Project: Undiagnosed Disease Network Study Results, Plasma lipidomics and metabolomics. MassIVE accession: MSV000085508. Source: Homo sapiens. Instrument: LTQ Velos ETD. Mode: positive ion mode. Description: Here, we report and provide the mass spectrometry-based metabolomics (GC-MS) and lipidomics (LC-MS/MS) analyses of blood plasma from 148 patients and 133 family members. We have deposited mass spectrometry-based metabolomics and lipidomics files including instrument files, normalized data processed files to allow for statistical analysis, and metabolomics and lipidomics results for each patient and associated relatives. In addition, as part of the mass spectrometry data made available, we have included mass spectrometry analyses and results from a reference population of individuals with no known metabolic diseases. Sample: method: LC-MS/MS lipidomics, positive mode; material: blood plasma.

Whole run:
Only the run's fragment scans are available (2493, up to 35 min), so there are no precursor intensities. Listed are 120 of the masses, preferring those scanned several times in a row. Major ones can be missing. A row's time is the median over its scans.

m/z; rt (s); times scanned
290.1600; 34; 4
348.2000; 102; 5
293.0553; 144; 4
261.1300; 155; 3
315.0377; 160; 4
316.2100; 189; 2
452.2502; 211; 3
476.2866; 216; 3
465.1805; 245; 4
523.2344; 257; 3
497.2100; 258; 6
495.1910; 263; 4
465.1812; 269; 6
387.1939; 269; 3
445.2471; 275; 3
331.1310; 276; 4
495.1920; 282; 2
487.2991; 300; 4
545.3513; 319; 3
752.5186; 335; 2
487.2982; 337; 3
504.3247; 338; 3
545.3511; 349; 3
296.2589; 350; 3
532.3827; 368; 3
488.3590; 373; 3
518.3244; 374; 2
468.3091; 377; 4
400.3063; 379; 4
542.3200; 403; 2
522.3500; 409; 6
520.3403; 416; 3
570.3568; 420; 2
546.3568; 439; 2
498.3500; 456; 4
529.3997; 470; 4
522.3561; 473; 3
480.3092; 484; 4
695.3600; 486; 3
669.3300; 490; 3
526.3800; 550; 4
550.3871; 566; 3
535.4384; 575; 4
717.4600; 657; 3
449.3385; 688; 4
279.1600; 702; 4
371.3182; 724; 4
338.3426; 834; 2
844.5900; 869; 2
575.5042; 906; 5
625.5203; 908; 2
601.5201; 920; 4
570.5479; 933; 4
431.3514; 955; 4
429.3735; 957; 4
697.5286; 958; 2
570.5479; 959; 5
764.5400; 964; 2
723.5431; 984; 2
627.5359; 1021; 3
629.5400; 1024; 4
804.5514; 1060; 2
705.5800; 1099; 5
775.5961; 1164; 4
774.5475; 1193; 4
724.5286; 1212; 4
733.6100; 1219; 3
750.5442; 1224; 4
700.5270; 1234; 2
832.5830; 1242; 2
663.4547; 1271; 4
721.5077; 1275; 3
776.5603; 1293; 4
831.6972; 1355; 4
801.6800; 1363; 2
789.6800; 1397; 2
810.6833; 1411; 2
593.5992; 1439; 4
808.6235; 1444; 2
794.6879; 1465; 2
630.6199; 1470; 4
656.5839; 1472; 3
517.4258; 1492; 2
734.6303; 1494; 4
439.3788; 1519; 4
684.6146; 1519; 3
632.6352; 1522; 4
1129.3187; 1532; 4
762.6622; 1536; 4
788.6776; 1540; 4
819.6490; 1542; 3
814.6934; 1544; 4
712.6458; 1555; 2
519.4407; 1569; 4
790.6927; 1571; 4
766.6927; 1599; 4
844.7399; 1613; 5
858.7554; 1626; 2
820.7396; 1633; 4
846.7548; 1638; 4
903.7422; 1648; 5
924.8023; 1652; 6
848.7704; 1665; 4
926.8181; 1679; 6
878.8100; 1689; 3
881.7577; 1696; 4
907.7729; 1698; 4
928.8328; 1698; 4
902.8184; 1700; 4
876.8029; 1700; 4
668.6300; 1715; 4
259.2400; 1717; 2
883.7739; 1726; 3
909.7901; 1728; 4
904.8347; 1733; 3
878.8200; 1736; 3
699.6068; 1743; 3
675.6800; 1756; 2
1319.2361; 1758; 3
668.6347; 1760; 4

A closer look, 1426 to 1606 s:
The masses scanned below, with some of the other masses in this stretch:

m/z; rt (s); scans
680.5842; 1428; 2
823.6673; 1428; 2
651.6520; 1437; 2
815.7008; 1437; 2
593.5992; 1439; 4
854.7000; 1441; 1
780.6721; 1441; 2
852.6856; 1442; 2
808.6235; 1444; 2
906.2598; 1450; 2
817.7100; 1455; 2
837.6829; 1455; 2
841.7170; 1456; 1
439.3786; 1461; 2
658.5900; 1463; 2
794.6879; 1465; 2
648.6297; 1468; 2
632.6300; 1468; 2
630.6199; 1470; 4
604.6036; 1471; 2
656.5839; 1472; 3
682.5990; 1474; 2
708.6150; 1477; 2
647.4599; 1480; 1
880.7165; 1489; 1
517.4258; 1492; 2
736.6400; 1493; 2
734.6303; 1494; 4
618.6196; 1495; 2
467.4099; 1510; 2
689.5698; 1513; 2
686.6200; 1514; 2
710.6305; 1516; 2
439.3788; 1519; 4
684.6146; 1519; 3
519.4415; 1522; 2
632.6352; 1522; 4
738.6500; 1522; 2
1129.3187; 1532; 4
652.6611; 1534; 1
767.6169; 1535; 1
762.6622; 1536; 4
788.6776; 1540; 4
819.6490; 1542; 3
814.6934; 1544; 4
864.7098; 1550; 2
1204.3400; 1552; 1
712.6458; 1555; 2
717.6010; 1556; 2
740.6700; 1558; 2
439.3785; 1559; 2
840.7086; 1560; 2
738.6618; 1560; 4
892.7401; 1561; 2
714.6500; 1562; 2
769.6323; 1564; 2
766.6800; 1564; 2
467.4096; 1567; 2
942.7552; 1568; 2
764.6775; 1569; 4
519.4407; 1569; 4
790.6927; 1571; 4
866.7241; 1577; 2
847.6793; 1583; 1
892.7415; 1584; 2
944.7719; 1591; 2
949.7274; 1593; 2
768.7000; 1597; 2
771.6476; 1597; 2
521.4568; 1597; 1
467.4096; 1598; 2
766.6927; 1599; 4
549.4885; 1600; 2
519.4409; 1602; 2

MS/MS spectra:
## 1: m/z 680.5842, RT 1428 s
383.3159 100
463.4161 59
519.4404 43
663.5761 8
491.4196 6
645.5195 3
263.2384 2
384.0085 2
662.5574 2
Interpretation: Tentative composition C41H78NO6+.
Fragment ions:
  383.3159 C23H43O4+
  463.4161 C30H55O3+
  519.4404 C33H59O4+

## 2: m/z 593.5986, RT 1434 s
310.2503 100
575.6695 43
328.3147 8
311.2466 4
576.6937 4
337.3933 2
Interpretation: Tentative composition C38H77N2O2+. A better scan would help confirm this.

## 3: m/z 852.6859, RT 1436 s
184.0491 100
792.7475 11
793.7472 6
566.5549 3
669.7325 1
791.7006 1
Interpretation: Tentative composition C50H95NO7P+. Confidence 0.82. Likely class: Glycerophospholipids. A better scan would help confirm this.

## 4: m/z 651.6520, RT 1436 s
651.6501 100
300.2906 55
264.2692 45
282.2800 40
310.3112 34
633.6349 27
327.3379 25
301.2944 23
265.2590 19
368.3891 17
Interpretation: Likely inorganic or metal-containing ion. A better scan would help confirm this. Confidence 0.78.

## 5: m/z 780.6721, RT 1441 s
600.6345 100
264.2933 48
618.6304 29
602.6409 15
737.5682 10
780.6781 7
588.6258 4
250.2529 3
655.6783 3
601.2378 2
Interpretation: The ion is C47H90NO7+. A better scan would help confirm this.

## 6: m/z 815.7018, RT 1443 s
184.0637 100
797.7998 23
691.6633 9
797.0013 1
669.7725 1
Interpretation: Tentative composition C47H96N2O6P+.

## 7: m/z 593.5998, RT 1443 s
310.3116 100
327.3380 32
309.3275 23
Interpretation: [M+H]+ of C38H76N2O2; probably CCCCCCCCCCCCCCCCCC(=O)NCCNC(=O)CCCCCCCCCCCCCCCCC or a near isomer. Confidence 0.75. Likely class: Fatty Acyls.
Fragment ions:
  309.3275 C20H41N2+
  310.3116 C20H40NO+
  327.3380 C20H43N2O+

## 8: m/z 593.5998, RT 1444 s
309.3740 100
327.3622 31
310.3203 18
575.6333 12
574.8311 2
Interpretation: Tentative composition C38H77N2O2+. A better scan would help confirm this. Much of the strong signal is not assigned to this ion.

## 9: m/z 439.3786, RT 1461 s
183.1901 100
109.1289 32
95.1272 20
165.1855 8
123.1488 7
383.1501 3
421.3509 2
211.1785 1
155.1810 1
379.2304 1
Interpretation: Tentative composition C27H51O4+. A better scan would help confirm this.

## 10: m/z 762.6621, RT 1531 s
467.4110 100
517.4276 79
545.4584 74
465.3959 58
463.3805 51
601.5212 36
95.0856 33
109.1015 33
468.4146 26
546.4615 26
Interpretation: [M+NH4]+ of TG 44:3, C47H84O6 (rule-based lipid annotation). Sum composition; the individual chains are not resolved.
Fragment ions:
  95.0856 C7H11+
  109.1015 C8H13+
  463.3805 C29H51O4+
  465.3959 C29H53O4+
  467.4110 C29H55O4+
  517.4276 C33H57O4+
  545.4584 C35H61O4+
  601.5212 C39H69O4+

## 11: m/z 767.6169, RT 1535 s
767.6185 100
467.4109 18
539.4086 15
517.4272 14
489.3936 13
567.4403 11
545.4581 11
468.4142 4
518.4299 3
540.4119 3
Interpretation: Comes out with scan 10, and the two masses fit one molecule, C47H84O6, as [M+NH4]+ there and [M+Na]+ here. So this ion is probably C47H84NaO6+.
Fragment ions:
  467.4109 C29H55O4+
  517.4272 C33H57O4+
  539.4086 C33H56NaO4+
  545.4581 C35H61O4+
  567.4403 C35H60NaO4+
  767.6185 C47H84NaO6+ precursor

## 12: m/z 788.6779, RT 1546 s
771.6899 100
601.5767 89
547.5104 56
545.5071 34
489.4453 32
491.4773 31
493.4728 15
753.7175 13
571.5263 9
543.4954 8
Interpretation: Tentative composition C49H90NO6+. Much of the strong signal is not assigned to this ion.

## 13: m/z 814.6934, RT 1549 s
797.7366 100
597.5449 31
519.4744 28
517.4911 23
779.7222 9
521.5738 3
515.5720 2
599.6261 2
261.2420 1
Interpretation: Tentative composition C51H92NO6+. A better scan would help confirm this. Much of the strong signal is not assigned to this ion.

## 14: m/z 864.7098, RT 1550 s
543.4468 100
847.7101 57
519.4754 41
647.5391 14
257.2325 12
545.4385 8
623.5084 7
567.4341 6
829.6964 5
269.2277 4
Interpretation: Tentative composition C55H94NO6+. Confidence 0.80. Likely class: Glycerolipids.
Fragment ions:
  269.2277 C20H29+
  543.4468 C38H57NO+•
  545.4385 C38H57O2+
  647.5391 C44H71O3+
  847.7101 C55H93NO5+•

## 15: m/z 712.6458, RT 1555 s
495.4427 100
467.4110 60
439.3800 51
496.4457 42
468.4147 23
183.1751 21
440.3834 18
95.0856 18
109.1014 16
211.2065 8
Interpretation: Level 3: TG 40:0 | C43H82O6 | [M+NH4]+. Only the total of carbons and double bonds is known.
Fragment ions:
  95.0856 C7H11+
  109.1014 C8H13+
  183.1751 C12H23O+
  211.2065 C14H27O+
  439.3800 C27H51O4+
  467.4110 C29H55O4+
  495.4427 C31H59O4+

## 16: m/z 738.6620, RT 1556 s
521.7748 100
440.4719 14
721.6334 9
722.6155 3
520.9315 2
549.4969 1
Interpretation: Tentative composition C45H88NO6+. Much of the strong signal is not assigned to this ion.

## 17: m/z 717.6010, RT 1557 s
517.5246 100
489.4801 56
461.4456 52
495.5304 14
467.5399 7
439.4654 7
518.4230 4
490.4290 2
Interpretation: Elutes with scan 15, and the two masses fit one molecule, C43H82O6, as [M+NH4]+ there and [M+Na]+ here. That would make the ion C43H82NaO6+.

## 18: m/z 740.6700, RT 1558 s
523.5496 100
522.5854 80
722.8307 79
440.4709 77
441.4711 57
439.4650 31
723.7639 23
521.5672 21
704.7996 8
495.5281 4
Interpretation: Tentative composition C45H88NO6+. The selected precursor is its M+2 isotope peak.

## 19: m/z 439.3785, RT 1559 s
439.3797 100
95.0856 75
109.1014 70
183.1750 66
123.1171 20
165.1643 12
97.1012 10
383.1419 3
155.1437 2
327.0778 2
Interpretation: Tentative composition C27H51O4+. Confidence 0.80. Likely class: Glycerolipids.
Fragment ions:
  95.0856 C7H11+
  97.1012 C7H13+
  109.1014 C8H13+
  123.1171 C9H15+
  165.1643 C12H21+
  183.1750 C12H23O+
  439.3797 C27H51O4+ precursor

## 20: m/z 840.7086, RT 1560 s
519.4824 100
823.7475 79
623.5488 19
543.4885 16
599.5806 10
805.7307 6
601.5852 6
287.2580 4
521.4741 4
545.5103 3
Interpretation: Tentative composition C53H94NO6+. Confidence 0.79.
Fragment ions:
  287.2580 C17H35O3+
  519.4824 C37H61N+•

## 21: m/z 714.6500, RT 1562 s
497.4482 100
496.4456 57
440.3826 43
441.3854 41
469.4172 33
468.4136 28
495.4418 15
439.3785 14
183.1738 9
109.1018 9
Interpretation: Tentative composition C43H86NO6+. The selected precursor is its M+2 isotope peak.

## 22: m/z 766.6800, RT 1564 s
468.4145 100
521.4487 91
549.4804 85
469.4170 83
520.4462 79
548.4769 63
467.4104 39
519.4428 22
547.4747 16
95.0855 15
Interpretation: The ion is C47H90NO6+. The selected precursor is its M+2 isotope peak.

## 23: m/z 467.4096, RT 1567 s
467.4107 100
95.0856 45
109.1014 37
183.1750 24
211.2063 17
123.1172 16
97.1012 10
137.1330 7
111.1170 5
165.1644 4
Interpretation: Tentative composition C29H55O4+. Confidence 0.66. Likely class: Glycerolipids. May be an in-source fragment.
Fragment ions:
  95.0856 C7H11+
  97.1012 C7H13+
  109.1014 C8H13+
  111.1170 C8H15+
  123.1172 C9H15+
  137.1330 C10H17+
  165.1644 C12H21+
  183.1750 C12H23O+
  211.2063 C14H27O+
  467.4107 C29H55O4+ precursor

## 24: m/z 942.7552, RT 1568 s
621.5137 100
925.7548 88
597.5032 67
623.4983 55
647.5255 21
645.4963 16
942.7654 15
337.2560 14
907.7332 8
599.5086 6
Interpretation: Tentative composition C61H100NO6+. A better scan would help confirm this. Confidence 0.84.
Fragment ions:
  597.5032 C43H65O+
  621.5137 C41H67NO3+•
  645.4963 C39H67NO6+•
  647.5255 C40H71O6+
  925.7548 C61H99NO5+•
  942.7654 C61H100NO6+ precursor

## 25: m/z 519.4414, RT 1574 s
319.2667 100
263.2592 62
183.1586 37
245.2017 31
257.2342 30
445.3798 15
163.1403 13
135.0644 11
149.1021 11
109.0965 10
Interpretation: The ion is C33H59O4+. A better scan would help confirm this.

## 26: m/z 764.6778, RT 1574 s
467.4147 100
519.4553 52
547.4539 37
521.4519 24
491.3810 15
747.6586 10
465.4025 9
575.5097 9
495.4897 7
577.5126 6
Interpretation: The ion is C47H90NO6+. A better scan would help confirm this.

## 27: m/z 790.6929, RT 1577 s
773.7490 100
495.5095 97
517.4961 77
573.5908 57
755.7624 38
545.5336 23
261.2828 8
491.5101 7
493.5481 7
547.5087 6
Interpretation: Tentative composition C49H92NO6+. A better scan would help confirm this.

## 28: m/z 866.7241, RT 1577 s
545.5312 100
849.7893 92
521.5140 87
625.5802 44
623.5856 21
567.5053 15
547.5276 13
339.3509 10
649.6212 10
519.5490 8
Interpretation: Tentative composition C55H96NO6+.

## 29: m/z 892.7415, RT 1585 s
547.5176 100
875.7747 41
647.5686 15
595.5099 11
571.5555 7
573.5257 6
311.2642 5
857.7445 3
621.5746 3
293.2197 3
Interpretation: Tentative composition C57H98NO6+. A better scan would help confirm this.

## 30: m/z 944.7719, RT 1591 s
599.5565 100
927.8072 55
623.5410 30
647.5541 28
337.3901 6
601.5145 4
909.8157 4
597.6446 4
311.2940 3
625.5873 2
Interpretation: Tentative composition C61H102NO6+.
Fragment ions:
  599.5565 C44H71+
  623.5410 C42H71O3+

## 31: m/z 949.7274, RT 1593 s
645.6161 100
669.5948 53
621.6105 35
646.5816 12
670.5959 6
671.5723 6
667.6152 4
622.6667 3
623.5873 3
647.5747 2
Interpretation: Tentative composition C61H98NaO6+.
Fragment ions:
  645.6161 C41H82NaO3+
  669.5948 C46H78NaO+
  671.5723 C45H76NaO2+

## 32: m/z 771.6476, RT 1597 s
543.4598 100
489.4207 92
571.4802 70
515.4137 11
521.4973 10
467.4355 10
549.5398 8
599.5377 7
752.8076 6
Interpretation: The ion is C47H88NaO6+. A better scan would help confirm this.

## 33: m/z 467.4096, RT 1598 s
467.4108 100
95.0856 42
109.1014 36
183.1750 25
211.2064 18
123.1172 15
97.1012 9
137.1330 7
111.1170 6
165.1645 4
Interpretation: Tentative composition C29H55O4+. Confidence 0.66. Likely class: Glycerolipids.
Fragment ions:
  95.0856 C7H11+
  97.1012 C7H13+
  109.1014 C8H13+
  111.1170 C8H15+
  123.1172 C9H15+
  137.1330 C10H17+
  165.1645 C12H21+
  183.1750 C12H23O+
  211.2064 C14H27O+
  467.4108 C29H55O4+ precursor

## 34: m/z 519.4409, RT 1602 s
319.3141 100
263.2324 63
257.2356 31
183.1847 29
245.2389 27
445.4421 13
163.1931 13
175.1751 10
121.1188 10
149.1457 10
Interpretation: Tentative composition C33H59O4+. A better scan would help confirm this.

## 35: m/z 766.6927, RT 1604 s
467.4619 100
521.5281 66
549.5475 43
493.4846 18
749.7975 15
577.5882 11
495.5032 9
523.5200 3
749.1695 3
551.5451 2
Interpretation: Tentative composition C47H92NO6+. A better scan would help confirm this. Confidence 0.71.
Fragment ions:
  521.5281 C35H69O2+

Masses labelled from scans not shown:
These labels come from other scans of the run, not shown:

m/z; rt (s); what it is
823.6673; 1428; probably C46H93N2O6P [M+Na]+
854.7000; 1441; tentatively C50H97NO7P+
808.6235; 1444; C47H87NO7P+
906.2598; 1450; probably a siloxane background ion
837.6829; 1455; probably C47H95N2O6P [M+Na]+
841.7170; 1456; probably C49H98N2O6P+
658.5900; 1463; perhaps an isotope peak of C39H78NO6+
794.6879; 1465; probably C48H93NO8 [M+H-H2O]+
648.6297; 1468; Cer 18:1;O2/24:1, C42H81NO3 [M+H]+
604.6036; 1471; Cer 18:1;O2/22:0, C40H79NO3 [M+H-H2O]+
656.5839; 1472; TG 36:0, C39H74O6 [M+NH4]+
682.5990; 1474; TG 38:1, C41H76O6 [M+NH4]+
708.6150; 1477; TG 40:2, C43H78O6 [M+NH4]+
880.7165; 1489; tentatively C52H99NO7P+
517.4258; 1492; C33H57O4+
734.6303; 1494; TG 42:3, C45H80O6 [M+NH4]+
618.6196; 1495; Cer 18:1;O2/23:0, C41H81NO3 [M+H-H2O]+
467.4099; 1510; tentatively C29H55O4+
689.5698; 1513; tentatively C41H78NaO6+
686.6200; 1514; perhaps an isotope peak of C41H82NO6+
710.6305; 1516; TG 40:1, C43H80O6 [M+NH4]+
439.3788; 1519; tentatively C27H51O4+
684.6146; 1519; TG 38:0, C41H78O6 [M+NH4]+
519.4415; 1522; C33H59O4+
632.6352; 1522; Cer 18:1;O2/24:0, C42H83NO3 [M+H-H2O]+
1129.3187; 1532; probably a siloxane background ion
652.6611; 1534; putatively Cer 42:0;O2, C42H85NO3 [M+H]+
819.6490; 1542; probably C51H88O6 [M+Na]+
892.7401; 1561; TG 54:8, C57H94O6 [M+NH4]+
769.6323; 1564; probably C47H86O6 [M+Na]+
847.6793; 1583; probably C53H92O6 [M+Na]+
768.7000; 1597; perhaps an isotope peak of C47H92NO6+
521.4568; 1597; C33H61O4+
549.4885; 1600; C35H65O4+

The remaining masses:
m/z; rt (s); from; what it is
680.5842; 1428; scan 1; tentatively C41H78NO6+
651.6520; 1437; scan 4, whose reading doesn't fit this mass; not assigned
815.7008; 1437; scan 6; tentatively C47H96N2O6P+
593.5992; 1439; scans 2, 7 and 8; likely CCCCCCCCCCCCCCCCCC(=O)NCCNC(=O)CCCCCCCCCCCCCCCCC or an isomer, C38H76N2O2 [M+H]+, usually a lab contaminant
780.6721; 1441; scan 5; probably C47H90NO7+
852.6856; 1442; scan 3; tentatively C50H95NO7P+
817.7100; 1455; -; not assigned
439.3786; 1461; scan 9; tentatively C27H51O4+
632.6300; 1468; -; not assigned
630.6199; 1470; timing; probably [M+H-H2O]+ of the molecule that gives 648.6297 (Cer 18:1;O2/24:1)
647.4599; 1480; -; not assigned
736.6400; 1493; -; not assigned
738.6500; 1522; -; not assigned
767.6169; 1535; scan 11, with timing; probably [M+Na]+ of the molecule that gives 762.6622 (TG 44:3)
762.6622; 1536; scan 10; TG 44:3, C47H84O6 [M+NH4]+
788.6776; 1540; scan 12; tentatively C49H90NO6+ (the spectrum may be mixed)
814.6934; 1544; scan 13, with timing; probably [M+NH4]+ of the molecule that gives 819.6490 (C51H88O6)
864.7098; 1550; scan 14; tentatively C55H94NO6+
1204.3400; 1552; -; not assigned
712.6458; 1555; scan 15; TG 40:0, C43H82O6 [M+NH4]+
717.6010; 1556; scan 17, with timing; probably [M+Na]+ of the molecule that gives 712.6458 (TG 40:0)
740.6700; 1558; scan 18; perhaps an isotope peak of C45H88NO6+
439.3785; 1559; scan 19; tentatively C27H51O4+
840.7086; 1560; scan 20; tentatively C53H94NO6+
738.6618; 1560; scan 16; tentatively C45H88NO6+ (the spectrum may be mixed)
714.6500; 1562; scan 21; perhaps an isotope peak of C43H86NO6+
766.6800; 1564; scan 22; perhaps an isotope peak of C47H90NO6+
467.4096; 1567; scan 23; tentatively C29H55O4+
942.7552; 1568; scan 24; tentatively C61H100NO6+
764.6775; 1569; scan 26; probably C47H90NO6+
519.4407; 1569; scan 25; probably C33H59O4+
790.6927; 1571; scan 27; tentatively C49H92NO6+
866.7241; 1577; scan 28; tentatively C55H96NO6+
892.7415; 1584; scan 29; tentatively C57H98NO6+
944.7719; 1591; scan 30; tentatively C61H102NO6+
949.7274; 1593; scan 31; tentatively C61H98NaO6+
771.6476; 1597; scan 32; probably C47H88NaO6+
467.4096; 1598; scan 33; tentatively C29H55O4+
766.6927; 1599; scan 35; tentatively C47H92NO6+
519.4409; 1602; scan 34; tentatively C33H59O4+

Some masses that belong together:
- At 1468 s, 2 masses probably come from one molecule, Cer 18:1;O2/24:1 (C42H81NO3): 648.6297 [M+H]+ and 630.6199 [M+H-H2O]+.
- At 1536 s, 2 masses probably come from one molecule, TG 44:3 (C47H84O6): 762.6622 [M+NH4]+ and 767.6169 [M+Na]+.
- At 1542 s, 2 masses probably come from one molecule, C51H88O6: 819.6490 [M+Na]+ and 814.6934 [M+NH4]+.
- At 1555 s, 2 masses probably come from one molecule, TG 40:0 (C43H82O6): 712.6458 [M+NH4]+ and 717.6010 [M+Na]+.